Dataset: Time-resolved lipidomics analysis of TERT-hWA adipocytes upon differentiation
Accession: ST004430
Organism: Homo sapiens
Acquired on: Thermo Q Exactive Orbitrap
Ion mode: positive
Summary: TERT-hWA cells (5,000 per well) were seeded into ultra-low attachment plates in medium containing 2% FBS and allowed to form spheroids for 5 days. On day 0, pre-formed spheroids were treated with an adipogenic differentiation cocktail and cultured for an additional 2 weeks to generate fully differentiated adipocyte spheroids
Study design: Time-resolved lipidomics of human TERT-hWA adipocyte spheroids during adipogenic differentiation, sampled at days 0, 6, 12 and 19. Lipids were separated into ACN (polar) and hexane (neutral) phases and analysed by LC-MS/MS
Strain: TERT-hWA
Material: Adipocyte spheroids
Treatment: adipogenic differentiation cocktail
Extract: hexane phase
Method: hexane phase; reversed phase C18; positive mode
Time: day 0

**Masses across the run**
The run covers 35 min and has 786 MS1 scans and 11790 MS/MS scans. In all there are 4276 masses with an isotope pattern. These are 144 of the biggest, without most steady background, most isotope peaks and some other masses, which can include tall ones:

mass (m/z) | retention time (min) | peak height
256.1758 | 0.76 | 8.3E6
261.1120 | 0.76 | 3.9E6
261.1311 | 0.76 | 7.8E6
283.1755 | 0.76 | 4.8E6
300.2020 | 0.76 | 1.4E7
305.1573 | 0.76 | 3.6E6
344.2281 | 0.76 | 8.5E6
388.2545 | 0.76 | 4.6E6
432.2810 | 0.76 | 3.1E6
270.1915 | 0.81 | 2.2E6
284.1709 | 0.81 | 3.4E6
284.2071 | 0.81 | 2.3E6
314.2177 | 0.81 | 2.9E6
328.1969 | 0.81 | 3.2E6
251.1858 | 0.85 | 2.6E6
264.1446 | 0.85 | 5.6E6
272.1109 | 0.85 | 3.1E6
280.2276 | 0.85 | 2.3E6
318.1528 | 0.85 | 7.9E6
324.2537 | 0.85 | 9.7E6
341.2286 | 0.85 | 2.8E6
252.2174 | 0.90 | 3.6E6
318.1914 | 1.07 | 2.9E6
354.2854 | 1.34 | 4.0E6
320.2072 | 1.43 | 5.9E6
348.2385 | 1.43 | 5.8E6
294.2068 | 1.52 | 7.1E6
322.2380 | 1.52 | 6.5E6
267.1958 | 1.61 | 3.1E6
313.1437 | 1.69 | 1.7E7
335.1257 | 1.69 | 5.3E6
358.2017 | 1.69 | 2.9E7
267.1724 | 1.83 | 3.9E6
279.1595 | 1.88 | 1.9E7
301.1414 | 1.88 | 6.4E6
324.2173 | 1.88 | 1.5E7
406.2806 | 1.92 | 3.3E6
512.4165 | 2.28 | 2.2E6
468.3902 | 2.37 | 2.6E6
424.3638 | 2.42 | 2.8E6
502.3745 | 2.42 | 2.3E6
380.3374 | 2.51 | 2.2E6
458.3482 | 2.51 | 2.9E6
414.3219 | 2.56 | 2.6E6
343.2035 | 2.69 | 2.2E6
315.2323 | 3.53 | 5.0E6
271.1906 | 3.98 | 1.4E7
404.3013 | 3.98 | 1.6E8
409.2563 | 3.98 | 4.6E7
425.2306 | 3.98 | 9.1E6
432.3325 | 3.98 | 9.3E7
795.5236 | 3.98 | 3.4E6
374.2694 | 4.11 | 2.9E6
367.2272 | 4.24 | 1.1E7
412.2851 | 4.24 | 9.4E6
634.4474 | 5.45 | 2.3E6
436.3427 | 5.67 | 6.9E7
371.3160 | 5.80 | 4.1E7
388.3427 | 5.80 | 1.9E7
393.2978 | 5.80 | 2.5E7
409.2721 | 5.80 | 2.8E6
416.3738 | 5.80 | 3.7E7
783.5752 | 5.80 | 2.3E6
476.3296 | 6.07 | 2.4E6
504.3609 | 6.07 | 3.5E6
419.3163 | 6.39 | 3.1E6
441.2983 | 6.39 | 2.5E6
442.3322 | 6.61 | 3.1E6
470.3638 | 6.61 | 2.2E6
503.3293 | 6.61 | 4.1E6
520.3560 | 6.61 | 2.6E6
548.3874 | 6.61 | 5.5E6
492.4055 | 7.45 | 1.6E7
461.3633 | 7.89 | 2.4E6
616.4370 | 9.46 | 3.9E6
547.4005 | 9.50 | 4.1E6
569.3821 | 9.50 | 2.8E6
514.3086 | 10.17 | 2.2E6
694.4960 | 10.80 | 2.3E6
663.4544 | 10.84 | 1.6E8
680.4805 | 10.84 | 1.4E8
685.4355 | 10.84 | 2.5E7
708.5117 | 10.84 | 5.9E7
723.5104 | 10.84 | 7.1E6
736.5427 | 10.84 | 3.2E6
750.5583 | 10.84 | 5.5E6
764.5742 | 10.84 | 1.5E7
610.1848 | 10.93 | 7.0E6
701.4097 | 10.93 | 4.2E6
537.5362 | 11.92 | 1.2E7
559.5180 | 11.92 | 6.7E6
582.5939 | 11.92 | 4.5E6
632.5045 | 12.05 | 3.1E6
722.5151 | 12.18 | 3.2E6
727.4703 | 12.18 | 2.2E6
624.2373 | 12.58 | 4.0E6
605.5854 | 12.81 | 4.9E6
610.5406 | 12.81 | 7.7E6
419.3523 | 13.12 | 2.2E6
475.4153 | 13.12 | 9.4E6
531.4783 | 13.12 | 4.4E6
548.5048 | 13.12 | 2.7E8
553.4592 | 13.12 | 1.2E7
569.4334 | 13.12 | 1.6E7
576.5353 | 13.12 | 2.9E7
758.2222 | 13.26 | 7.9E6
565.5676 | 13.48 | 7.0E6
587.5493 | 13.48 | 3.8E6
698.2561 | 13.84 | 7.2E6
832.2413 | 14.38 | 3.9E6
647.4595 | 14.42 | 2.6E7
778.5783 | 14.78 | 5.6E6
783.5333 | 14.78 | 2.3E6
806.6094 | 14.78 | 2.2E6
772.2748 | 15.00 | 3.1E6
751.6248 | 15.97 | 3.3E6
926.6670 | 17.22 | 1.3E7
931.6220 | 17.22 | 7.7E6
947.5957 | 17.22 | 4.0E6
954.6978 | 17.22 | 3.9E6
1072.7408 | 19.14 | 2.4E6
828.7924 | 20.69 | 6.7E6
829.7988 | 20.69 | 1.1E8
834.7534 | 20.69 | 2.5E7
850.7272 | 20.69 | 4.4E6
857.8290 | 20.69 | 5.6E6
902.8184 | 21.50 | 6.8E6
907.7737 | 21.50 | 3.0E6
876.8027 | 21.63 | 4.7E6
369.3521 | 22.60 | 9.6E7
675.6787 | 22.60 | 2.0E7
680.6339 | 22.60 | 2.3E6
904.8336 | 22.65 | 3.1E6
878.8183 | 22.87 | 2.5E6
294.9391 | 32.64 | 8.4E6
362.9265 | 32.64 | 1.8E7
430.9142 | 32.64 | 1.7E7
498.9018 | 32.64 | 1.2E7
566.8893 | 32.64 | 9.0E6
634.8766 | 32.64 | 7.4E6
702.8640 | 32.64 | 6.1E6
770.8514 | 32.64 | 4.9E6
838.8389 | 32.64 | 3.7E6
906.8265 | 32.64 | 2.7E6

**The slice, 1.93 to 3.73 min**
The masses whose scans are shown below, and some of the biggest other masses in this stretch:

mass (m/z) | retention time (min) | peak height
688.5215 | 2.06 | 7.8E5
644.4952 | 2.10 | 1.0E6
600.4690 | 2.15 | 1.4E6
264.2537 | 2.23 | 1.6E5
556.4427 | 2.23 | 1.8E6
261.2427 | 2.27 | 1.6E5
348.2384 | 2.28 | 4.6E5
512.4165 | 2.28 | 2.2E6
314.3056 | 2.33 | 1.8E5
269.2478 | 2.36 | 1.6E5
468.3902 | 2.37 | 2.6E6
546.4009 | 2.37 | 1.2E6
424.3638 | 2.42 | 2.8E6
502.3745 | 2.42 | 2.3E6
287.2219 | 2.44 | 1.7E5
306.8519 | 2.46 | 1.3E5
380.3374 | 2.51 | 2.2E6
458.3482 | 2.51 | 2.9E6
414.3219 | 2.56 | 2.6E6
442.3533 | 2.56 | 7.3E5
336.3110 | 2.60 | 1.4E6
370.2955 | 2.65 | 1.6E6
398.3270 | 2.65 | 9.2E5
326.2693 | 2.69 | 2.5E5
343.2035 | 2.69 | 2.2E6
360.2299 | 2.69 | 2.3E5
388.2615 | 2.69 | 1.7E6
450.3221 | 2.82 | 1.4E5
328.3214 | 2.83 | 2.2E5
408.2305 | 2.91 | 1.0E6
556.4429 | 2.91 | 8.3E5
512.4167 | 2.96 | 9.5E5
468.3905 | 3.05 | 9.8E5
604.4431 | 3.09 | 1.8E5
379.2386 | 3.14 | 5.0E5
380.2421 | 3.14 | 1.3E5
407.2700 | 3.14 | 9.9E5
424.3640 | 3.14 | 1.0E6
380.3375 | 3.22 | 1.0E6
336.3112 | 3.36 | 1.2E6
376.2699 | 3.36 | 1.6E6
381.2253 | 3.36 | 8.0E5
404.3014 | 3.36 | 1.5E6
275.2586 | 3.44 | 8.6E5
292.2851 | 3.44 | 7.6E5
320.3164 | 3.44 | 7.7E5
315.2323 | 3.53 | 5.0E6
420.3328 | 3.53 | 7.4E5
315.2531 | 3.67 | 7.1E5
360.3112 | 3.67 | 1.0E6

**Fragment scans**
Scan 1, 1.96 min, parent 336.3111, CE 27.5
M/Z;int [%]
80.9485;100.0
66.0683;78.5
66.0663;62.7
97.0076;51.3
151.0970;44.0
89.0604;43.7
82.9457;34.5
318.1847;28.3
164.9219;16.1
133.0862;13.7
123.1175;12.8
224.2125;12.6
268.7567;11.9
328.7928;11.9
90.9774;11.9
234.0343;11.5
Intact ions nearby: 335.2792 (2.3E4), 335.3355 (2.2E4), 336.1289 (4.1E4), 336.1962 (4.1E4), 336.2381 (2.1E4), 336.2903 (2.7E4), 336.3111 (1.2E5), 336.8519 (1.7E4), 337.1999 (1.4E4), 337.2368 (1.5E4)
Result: The ion is C18H42NO4+. This scan alone may not settle the call. The spectrum may be mixed.

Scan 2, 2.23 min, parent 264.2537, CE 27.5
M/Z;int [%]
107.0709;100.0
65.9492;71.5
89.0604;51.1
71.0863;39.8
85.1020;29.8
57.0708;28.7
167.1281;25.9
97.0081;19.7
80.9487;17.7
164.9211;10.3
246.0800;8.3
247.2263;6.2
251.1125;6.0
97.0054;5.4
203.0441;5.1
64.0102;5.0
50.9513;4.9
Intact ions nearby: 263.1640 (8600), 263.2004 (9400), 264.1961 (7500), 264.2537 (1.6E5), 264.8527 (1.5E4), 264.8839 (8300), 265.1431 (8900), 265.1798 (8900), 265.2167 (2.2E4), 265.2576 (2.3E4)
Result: Low-mass fragments fit 107.0709 C4H11O3+. No confident formula. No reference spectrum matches.

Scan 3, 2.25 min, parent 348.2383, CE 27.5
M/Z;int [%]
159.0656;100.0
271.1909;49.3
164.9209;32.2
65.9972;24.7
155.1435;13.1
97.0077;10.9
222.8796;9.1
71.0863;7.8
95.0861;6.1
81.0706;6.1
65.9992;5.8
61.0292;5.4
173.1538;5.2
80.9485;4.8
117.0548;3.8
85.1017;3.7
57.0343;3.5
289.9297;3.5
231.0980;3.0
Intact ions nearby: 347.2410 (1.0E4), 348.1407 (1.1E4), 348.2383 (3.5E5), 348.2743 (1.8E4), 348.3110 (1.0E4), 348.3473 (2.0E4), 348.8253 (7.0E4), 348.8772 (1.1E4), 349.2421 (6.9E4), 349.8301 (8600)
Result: The ion is C17H34NO6+. Likely class: Glycerolipids.
Annotated peaks:
271.1909 C15H27O4+ loss of C2H7NO2
173.1538 C10H21O2+
159.0656 C7H11O4+
155.1435 C10H19O+
95.0861 C7H11+
81.0706 C6H9+
71.0863 C5H11+
61.0292 C2H5O2+

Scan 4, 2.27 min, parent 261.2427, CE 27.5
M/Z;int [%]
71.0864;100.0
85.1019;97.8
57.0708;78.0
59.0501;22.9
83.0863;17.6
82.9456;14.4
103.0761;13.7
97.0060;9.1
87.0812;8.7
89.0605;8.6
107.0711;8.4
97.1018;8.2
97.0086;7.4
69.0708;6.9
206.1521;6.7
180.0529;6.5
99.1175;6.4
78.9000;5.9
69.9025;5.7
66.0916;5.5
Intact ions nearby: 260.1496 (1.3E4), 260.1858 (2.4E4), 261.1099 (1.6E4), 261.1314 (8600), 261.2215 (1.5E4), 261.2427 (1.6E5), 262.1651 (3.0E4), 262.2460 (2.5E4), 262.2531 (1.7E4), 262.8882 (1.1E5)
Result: C15H33O3+; most likely C15H32O3 as [M+H]+. No structure assigned. Likely class: Organooxygen compounds.
Structure candidates for C15H32O3 [M+H]+, most likely first:
2-(2-undecoxyethoxy)ethanol, CCCCCCCCCCCOCCOCCO 0.08
1-[2-(2-methoxyethoxy)ethoxy]decane, CCCCCCCCCCOCCOCCOC 0.06
2-(1-decoxypropan-2-yloxy)ethanol, CCCCCCCCCCOCC(C)OCCO 0.04
CCCCCCCCCCOCCOCC(C)O (in silico) 0.03
something else 0.79
Annotated peaks:
107.0711 C4H11O3+
103.0761 C5H11O2+
99.1175 C7H15+
97.1018 C7H13+
87.0812 C5H11O+
85.1019 C6H13+
83.0863 C6H11+
71.0864 C5H11+
69.0708 C5H9+
59.0501 C3H7O+
57.0708 C4H9+

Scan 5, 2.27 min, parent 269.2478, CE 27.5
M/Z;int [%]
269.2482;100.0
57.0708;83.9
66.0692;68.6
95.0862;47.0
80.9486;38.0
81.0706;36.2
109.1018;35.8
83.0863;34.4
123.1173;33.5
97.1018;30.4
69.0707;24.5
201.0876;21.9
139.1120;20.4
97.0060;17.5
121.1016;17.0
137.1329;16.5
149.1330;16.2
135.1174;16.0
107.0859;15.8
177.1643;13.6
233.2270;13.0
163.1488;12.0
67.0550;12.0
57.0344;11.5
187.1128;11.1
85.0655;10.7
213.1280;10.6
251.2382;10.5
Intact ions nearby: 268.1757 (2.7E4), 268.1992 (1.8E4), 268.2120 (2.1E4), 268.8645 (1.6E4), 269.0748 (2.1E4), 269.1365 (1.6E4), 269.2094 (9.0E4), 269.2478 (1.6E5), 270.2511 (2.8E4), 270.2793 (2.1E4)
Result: C17H33O2+; most likely C17H32O2 as [M+H]+. No structure assigned. The spectrum may be mixed.
Annotated peaks:
269.2482 precursor
251.2382 C17H31O+ loss of H2O
233.2270 C17H29+ loss of 2 H2O
139.1120 C9H15O+
137.1329 C10H17+
135.1174 C10H15+
123.1173 C9H15+
121.1016 C9H13+
109.1018 C8H13+
107.0859 C8H11+
97.1018 C7H13+
95.0862 C7H11+
85.0655 C5H9O+
83.0863 C6H11+
81.0706 C6H9+
69.0707 C5H9+
67.0550 C5H7+
57.0708 C4H9+
57.0344 C3H5O+

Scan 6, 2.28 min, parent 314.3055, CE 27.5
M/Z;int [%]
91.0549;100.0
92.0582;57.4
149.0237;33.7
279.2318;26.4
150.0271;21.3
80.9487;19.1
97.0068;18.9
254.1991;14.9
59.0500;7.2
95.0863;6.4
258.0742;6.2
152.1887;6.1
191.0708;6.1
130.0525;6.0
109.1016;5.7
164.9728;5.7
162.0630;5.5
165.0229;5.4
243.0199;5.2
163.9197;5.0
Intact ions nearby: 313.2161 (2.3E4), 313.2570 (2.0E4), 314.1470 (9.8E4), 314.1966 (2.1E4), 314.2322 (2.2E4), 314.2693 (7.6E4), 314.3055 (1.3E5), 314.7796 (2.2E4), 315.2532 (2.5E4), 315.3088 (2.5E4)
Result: Low-mass fragments fit 109.1016 C8H13+, 91.0549 C7H7+. No confident formula. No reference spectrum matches. The spectrum may be mixed.

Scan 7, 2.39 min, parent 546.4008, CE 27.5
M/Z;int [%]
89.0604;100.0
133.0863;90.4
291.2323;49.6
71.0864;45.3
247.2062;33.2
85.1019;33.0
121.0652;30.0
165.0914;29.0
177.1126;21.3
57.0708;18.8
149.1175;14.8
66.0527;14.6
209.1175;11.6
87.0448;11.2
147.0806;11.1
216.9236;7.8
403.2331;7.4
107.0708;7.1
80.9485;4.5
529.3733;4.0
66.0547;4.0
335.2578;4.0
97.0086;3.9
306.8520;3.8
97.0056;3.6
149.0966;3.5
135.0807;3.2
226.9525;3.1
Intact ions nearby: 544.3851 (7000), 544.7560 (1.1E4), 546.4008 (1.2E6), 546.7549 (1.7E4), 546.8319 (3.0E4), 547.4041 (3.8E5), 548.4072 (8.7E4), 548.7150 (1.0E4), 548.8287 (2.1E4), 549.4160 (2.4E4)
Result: C29H56NO8+; most likely C29H52O8 as [M+NH4]+. No structure assigned. Likely class: Phenol ethers.
Structure candidates for C29H52O8 [M+NH4]+, most likely first:
CCCCCCCCCc1ccc(OCCOCCOCCOCCOCCOCCOCCO)cc1 0.49
CCCCCCC(C)(C)c1ccc(OCCOCCOCCOCCOCCOCCOCCO)cc1 0.06
CCC(C)CCC(CC)c1ccc(OCCOCCOCCOCCOCCOCCOCCO)cc1 0.05
CC(C)CCCCCCc1ccc(OCCOCCOCCOCCOCCOCCOCCO)cc1 0.03
something else 0.37
Annotated peaks:
529.3733 C29H53O8+ loss of NH3
403.2331 C20H35O8+
291.2323 C19H31O2+
247.2062 C17H27O+
209.1175 C12H17O3+
165.0914 C10H13O2+
149.1175 C7H17O3+
147.0806 C10H11O+
121.0652 C8H9O+
107.0708 C4H11O3+
87.0448 C4H7O2+
85.1019 C6H13+
71.0864 C5H11+
57.0708 C4H9+

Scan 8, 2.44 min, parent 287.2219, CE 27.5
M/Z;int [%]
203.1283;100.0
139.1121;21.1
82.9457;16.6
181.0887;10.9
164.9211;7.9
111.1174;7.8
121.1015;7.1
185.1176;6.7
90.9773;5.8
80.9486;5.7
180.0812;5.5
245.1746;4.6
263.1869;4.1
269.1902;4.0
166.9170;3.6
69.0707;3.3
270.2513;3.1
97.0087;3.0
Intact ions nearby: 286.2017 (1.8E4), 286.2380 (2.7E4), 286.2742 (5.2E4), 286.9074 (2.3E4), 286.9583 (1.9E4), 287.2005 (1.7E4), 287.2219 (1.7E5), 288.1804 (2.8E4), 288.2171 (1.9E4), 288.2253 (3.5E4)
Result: C16H31O4+; most likely C16H30O4 as [M+H]+. No structure assigned. Likely class: Fatty Acyls.
Annotated peaks:
245.1746 C13H25O4+ loss of C3H6
203.1283 C10H19O4+ loss of C6H12
185.1176 C10H17O3+
139.1121 C9H15O+
121.1015 C9H13+
111.1174 C8H15+

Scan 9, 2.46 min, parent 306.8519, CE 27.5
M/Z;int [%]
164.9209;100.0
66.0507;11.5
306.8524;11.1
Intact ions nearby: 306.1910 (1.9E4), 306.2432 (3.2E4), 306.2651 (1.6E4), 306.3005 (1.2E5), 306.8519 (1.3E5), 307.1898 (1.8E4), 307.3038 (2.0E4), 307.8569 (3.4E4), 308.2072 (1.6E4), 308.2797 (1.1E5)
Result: Likely inorganic or metal-containing ion.

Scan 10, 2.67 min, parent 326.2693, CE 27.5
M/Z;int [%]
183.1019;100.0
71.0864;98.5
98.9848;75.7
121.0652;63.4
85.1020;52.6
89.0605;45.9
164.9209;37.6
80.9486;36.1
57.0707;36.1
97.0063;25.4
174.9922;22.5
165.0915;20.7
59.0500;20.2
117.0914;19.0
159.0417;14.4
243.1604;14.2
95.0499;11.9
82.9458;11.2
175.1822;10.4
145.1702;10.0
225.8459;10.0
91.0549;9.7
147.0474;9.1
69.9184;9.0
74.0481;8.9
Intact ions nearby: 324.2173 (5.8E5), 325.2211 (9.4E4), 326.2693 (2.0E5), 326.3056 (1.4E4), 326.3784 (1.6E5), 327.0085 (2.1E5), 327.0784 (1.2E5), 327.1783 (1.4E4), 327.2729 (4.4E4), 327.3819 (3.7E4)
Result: C19H36NO3+; most likely C19H32O3 as [M+NH4]+. No structure assigned.
Structure candidates for C19H32O3 [M+NH4]+, most likely first:
2-[2-[4-(2-methyloctan-2-yl)phenoxy]ethoxy]ethanol, CCCCCCC(C)(C)c1ccc(OCCOCCO)cc1 0.15
2-[2-(4-nonylphenoxy)ethoxy]ethanol, CCCCCCCCCc1ccc(OCCOCCO)cc1 0.07
2-[2-(4-nonan-2-ylphenoxy)ethoxy]ethanol, CCCCCCCC(C)c1ccc(OCCOCCO)cc1 0.03
something else 0.75
Annotated peaks:
183.1019 C10H15O3+
165.0915 C10H13O2+
121.0652 C8H9O+
117.0914 C6H13O2+
95.0499 C6H7O+
91.0549 C7H7+
85.1020 C6H13+
71.0864 C5H11+
59.0500 C3H7O+
57.0707 C4H9+

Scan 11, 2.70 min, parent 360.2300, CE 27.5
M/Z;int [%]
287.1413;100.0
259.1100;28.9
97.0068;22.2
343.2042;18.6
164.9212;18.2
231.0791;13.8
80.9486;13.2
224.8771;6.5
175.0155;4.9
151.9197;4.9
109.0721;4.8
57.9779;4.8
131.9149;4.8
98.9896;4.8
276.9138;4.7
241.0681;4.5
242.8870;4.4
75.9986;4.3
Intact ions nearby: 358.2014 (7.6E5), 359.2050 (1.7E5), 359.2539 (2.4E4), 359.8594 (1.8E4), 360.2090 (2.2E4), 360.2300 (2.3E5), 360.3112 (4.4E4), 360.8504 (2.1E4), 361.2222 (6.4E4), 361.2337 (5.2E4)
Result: The ion is C18H35NO4P+. This ion alone may not settle the call.
Annotated peaks:
343.2042 C18H32O4P+ loss of NH3
287.1413 C14H24O4P+ loss of C4H11N
259.1100 C12H20O4P+
231.0791 C10H16O4P+
175.0155 C6H8O4P+

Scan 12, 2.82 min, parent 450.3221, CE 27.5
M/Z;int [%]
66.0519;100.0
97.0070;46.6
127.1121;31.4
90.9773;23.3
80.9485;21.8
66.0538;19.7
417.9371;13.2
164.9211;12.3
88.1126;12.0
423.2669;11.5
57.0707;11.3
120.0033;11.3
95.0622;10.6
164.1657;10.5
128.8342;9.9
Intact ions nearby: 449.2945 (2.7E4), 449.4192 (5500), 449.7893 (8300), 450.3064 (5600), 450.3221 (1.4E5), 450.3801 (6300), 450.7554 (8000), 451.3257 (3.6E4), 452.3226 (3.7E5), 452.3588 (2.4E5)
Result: Best ion formula, uncertain: C26H44NO5+. This scan alone may not settle the call. Some main peaks are unassigned, so the spectrum may be mixed.

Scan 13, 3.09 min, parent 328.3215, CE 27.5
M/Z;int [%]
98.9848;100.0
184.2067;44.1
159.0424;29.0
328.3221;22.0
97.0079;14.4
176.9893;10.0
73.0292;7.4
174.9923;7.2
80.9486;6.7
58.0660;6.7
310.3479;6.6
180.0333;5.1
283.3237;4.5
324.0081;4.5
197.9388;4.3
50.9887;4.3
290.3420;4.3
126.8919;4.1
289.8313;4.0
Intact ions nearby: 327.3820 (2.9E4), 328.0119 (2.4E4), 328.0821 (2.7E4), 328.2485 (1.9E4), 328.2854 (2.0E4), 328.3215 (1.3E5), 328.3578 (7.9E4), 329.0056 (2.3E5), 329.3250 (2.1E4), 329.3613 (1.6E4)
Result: Best ion formula, uncertain: C20H42NO2+. The spectrum may be mixed.

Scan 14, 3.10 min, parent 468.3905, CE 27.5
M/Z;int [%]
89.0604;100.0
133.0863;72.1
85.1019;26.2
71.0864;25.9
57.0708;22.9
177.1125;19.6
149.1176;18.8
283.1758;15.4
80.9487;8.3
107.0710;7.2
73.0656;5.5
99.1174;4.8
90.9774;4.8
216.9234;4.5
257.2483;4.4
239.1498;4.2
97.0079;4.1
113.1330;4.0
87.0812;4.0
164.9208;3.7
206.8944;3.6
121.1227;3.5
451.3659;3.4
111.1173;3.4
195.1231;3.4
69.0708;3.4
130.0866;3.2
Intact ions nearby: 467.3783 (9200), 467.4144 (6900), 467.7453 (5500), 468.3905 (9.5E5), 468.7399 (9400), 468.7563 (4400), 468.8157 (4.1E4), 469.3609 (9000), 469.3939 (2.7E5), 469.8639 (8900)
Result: C24H54NO7+; most likely C24H50O7 as [M+NH4]+. No structure assigned. Likely class: Organooxygen compounds.
Structure candidates for C24H50O7 [M+NH4]+, most likely first:
Hexaethylene glycol monododecyl ether, CCCCCCCCCCCCOCCOCCOCCOCCOCCOCCO 0.53
something else 0.47
Annotated peaks:
283.1758 C12H27O7+
257.2483 C16H33O2+
239.1498 C10H23O6+
149.1176 C7H17O3+
113.1330 C8H17+
107.0710 C4H11O3+
99.1174 C7H15+
85.1019 C6H13+
73.0656 C4H9O+
71.0864 C5H11+
57.0708 C4H9+

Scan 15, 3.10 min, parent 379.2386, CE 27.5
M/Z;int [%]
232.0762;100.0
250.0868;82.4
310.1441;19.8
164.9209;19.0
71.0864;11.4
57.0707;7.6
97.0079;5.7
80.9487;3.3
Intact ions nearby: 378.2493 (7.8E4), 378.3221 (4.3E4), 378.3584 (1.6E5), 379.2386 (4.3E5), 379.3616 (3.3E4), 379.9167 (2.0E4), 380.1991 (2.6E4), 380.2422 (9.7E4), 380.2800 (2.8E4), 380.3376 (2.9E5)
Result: Best ion formula, uncertain: C24H31N2O2+. This scan alone may not settle the call. Some main peaks are unassigned, so the spectrum may be mixed.

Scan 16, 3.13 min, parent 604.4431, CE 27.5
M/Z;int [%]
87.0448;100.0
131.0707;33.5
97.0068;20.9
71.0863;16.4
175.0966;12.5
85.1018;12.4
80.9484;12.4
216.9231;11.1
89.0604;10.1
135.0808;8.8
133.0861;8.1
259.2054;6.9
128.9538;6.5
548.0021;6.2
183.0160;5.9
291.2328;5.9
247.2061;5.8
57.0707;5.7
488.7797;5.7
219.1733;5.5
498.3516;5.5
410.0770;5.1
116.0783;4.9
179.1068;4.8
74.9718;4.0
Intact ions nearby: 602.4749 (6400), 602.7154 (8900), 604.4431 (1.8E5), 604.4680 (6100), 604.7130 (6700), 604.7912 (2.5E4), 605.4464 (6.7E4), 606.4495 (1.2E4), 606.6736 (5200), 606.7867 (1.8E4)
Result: C32H62NO9+; most likely C32H58O9 as [M+NH4]+. No structure assigned.
Annotated peaks:
291.2328 C19H31O2+
259.2054 C18H27O+
247.2061 C17H27O+
179.1068 C11H15O2+
175.0966 C8H15O4+
135.0808 C9H11O+
131.0707 C6H11O3+
87.0448 C4H7O2+
85.1018 C6H13+
71.0863 C5H11+
57.0707 C4H9+

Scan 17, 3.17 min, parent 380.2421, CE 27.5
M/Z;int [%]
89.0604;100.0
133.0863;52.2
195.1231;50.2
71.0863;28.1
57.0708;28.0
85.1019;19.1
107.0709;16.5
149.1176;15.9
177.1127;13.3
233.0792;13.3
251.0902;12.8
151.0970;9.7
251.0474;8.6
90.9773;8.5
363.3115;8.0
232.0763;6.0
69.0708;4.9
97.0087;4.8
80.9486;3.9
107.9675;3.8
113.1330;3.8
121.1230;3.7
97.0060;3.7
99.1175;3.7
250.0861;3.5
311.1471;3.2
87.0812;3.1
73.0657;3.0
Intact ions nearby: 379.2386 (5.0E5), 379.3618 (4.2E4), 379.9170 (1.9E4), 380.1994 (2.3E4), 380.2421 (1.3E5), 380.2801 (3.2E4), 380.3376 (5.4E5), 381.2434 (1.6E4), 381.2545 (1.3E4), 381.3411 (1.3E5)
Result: Tentatively Octocrylene, CCCCC(CC)COC(=O)C(C#N)=C(c1ccccc1)c1ccccc1 (C24H27NO2, [M+NH4]+). The selected precursor is its M+1 isotope peak. The spectrum may be mixed.

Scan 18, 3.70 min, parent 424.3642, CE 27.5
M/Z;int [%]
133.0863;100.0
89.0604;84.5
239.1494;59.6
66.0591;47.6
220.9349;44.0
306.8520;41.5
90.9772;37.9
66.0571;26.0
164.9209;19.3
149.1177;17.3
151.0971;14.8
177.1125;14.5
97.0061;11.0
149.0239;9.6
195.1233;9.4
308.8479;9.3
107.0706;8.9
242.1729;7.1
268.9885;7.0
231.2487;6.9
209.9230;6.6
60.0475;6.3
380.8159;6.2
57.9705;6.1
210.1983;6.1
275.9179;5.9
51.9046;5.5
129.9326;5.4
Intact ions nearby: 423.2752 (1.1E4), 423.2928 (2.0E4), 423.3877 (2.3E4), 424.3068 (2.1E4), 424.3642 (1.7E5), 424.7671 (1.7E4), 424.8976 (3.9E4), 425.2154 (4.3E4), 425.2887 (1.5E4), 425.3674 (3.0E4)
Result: [M+NH4]+ of C22H46O6; probably Laureth-5, CCCCCCCCCCCCOCCOCCOCCOCCOCCO or a near isomer.
Annotated peaks:
239.1494 C10H23O6+
195.1233 C8H19O5+
151.0971 C6H15O4+
149.1177 C7H17O3+
107.0706 C4H11O3+

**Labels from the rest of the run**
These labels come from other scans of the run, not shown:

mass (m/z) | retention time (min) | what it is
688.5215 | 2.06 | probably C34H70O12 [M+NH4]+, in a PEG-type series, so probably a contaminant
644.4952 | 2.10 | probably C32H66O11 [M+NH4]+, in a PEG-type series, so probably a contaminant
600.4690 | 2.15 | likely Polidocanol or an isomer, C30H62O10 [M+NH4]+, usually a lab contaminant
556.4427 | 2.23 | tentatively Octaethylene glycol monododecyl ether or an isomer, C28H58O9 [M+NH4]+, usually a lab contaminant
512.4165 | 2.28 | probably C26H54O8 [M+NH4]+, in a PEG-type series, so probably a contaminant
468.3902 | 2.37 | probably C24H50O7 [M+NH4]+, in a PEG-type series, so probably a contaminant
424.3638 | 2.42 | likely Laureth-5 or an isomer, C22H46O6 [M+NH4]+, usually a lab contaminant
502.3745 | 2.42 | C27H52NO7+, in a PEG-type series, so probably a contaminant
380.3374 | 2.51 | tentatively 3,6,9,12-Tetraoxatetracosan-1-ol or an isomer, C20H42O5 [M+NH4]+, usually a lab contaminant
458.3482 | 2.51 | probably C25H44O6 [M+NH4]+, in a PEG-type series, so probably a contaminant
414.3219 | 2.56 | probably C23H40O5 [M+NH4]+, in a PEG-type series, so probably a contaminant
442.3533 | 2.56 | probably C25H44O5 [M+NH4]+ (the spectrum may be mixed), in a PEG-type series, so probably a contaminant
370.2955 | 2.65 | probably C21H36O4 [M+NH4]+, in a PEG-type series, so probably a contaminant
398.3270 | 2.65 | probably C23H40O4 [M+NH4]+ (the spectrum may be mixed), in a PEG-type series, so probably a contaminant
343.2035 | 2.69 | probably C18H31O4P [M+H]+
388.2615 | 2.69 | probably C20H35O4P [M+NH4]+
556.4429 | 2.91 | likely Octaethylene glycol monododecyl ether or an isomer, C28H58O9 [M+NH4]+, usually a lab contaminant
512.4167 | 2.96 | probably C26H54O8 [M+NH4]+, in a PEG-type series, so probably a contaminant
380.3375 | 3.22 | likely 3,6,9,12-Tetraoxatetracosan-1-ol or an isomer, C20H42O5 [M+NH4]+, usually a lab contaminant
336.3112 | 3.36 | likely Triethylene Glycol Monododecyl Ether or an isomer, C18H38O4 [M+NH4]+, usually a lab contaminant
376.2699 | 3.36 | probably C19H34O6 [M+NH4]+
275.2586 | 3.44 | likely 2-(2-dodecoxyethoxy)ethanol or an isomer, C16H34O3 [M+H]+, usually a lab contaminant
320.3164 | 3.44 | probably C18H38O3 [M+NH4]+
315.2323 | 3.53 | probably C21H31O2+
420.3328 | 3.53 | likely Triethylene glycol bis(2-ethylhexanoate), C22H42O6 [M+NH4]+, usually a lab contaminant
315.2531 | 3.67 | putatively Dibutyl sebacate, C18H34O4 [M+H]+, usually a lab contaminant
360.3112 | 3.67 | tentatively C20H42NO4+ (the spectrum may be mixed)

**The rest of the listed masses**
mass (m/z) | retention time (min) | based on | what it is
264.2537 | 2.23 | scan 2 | unlabelled
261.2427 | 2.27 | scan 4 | probably C15H32O3 [M+H]+
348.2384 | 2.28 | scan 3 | C17H34NO6+
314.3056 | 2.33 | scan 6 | unlabelled
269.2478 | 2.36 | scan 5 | probably C17H32O2 [M+H]+ (the spectrum may be mixed)
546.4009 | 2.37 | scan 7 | probably C29H52O8 [M+NH4]+, in a PEG-type series, so probably a contaminant
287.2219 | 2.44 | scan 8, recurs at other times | probably C16H30O4 [M+H]+ (perhaps background, or a peak's tail)
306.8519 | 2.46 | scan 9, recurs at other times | probably an inorganic or metal-containing ion (perhaps background, or a peak's tail)
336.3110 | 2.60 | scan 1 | probably C18H42NO4+ (the spectrum may be mixed), in a PEG-type series, so probably a contaminant
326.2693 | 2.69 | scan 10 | probably C19H32O3 [M+NH4]+, in a PEG-type series, so probably a contaminant
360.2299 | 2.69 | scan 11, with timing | probably [M+NH4]+ of the molecule that gives 343.2035 (C18H31O4P)
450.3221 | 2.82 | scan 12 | tentatively C26H44NO5+ (the spectrum may be mixed)
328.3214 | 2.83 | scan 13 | tentatively C20H42NO2+ (the spectrum may be mixed)
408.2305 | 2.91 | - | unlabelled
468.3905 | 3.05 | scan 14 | probably C24H50O7 [M+NH4]+, in a PEG-type series, so probably a contaminant
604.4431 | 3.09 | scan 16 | probably C32H58O9 [M+NH4]+, in a PEG-type series, so probably a contaminant
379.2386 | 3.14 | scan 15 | tentatively C24H31N2O2+ (the spectrum may be mixed)
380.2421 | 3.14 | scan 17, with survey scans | probably an isotope peak of 379.2386
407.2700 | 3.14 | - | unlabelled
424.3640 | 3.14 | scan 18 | likely Laureth-5 or an isomer, C22H46O6 [M+NH4]+, usually a lab contaminant
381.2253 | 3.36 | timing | probably [M+Na]+ of the molecule that gives 376.2699 (C19H34O6)
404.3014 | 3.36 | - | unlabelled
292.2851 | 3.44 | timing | probably [M+NH4]+ of the molecule that gives 275.2586 (likely 2-(2-dodecoxyethoxy)ethanol or an isomer), usually a lab contaminant

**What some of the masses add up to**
- At 2.69 min, 2 masses probably come from one molecule, C18H31O4P: 343.2035 [M+H]+ and 360.2299 [M+NH4]+.
- At 3.36 min, 2 masses probably come from one molecule, C19H34O6: 376.2699 [M+NH4]+ and 381.2253 [M+Na]+.
- At 3.44 min, 2 masses probably come from one molecule, likely 2-(2-dodecoxyethoxy)ethanol or an isomer (C16H34O3), usually a lab contaminant: 275.2586 [M+H]+ and 292.2851 [M+NH4]+.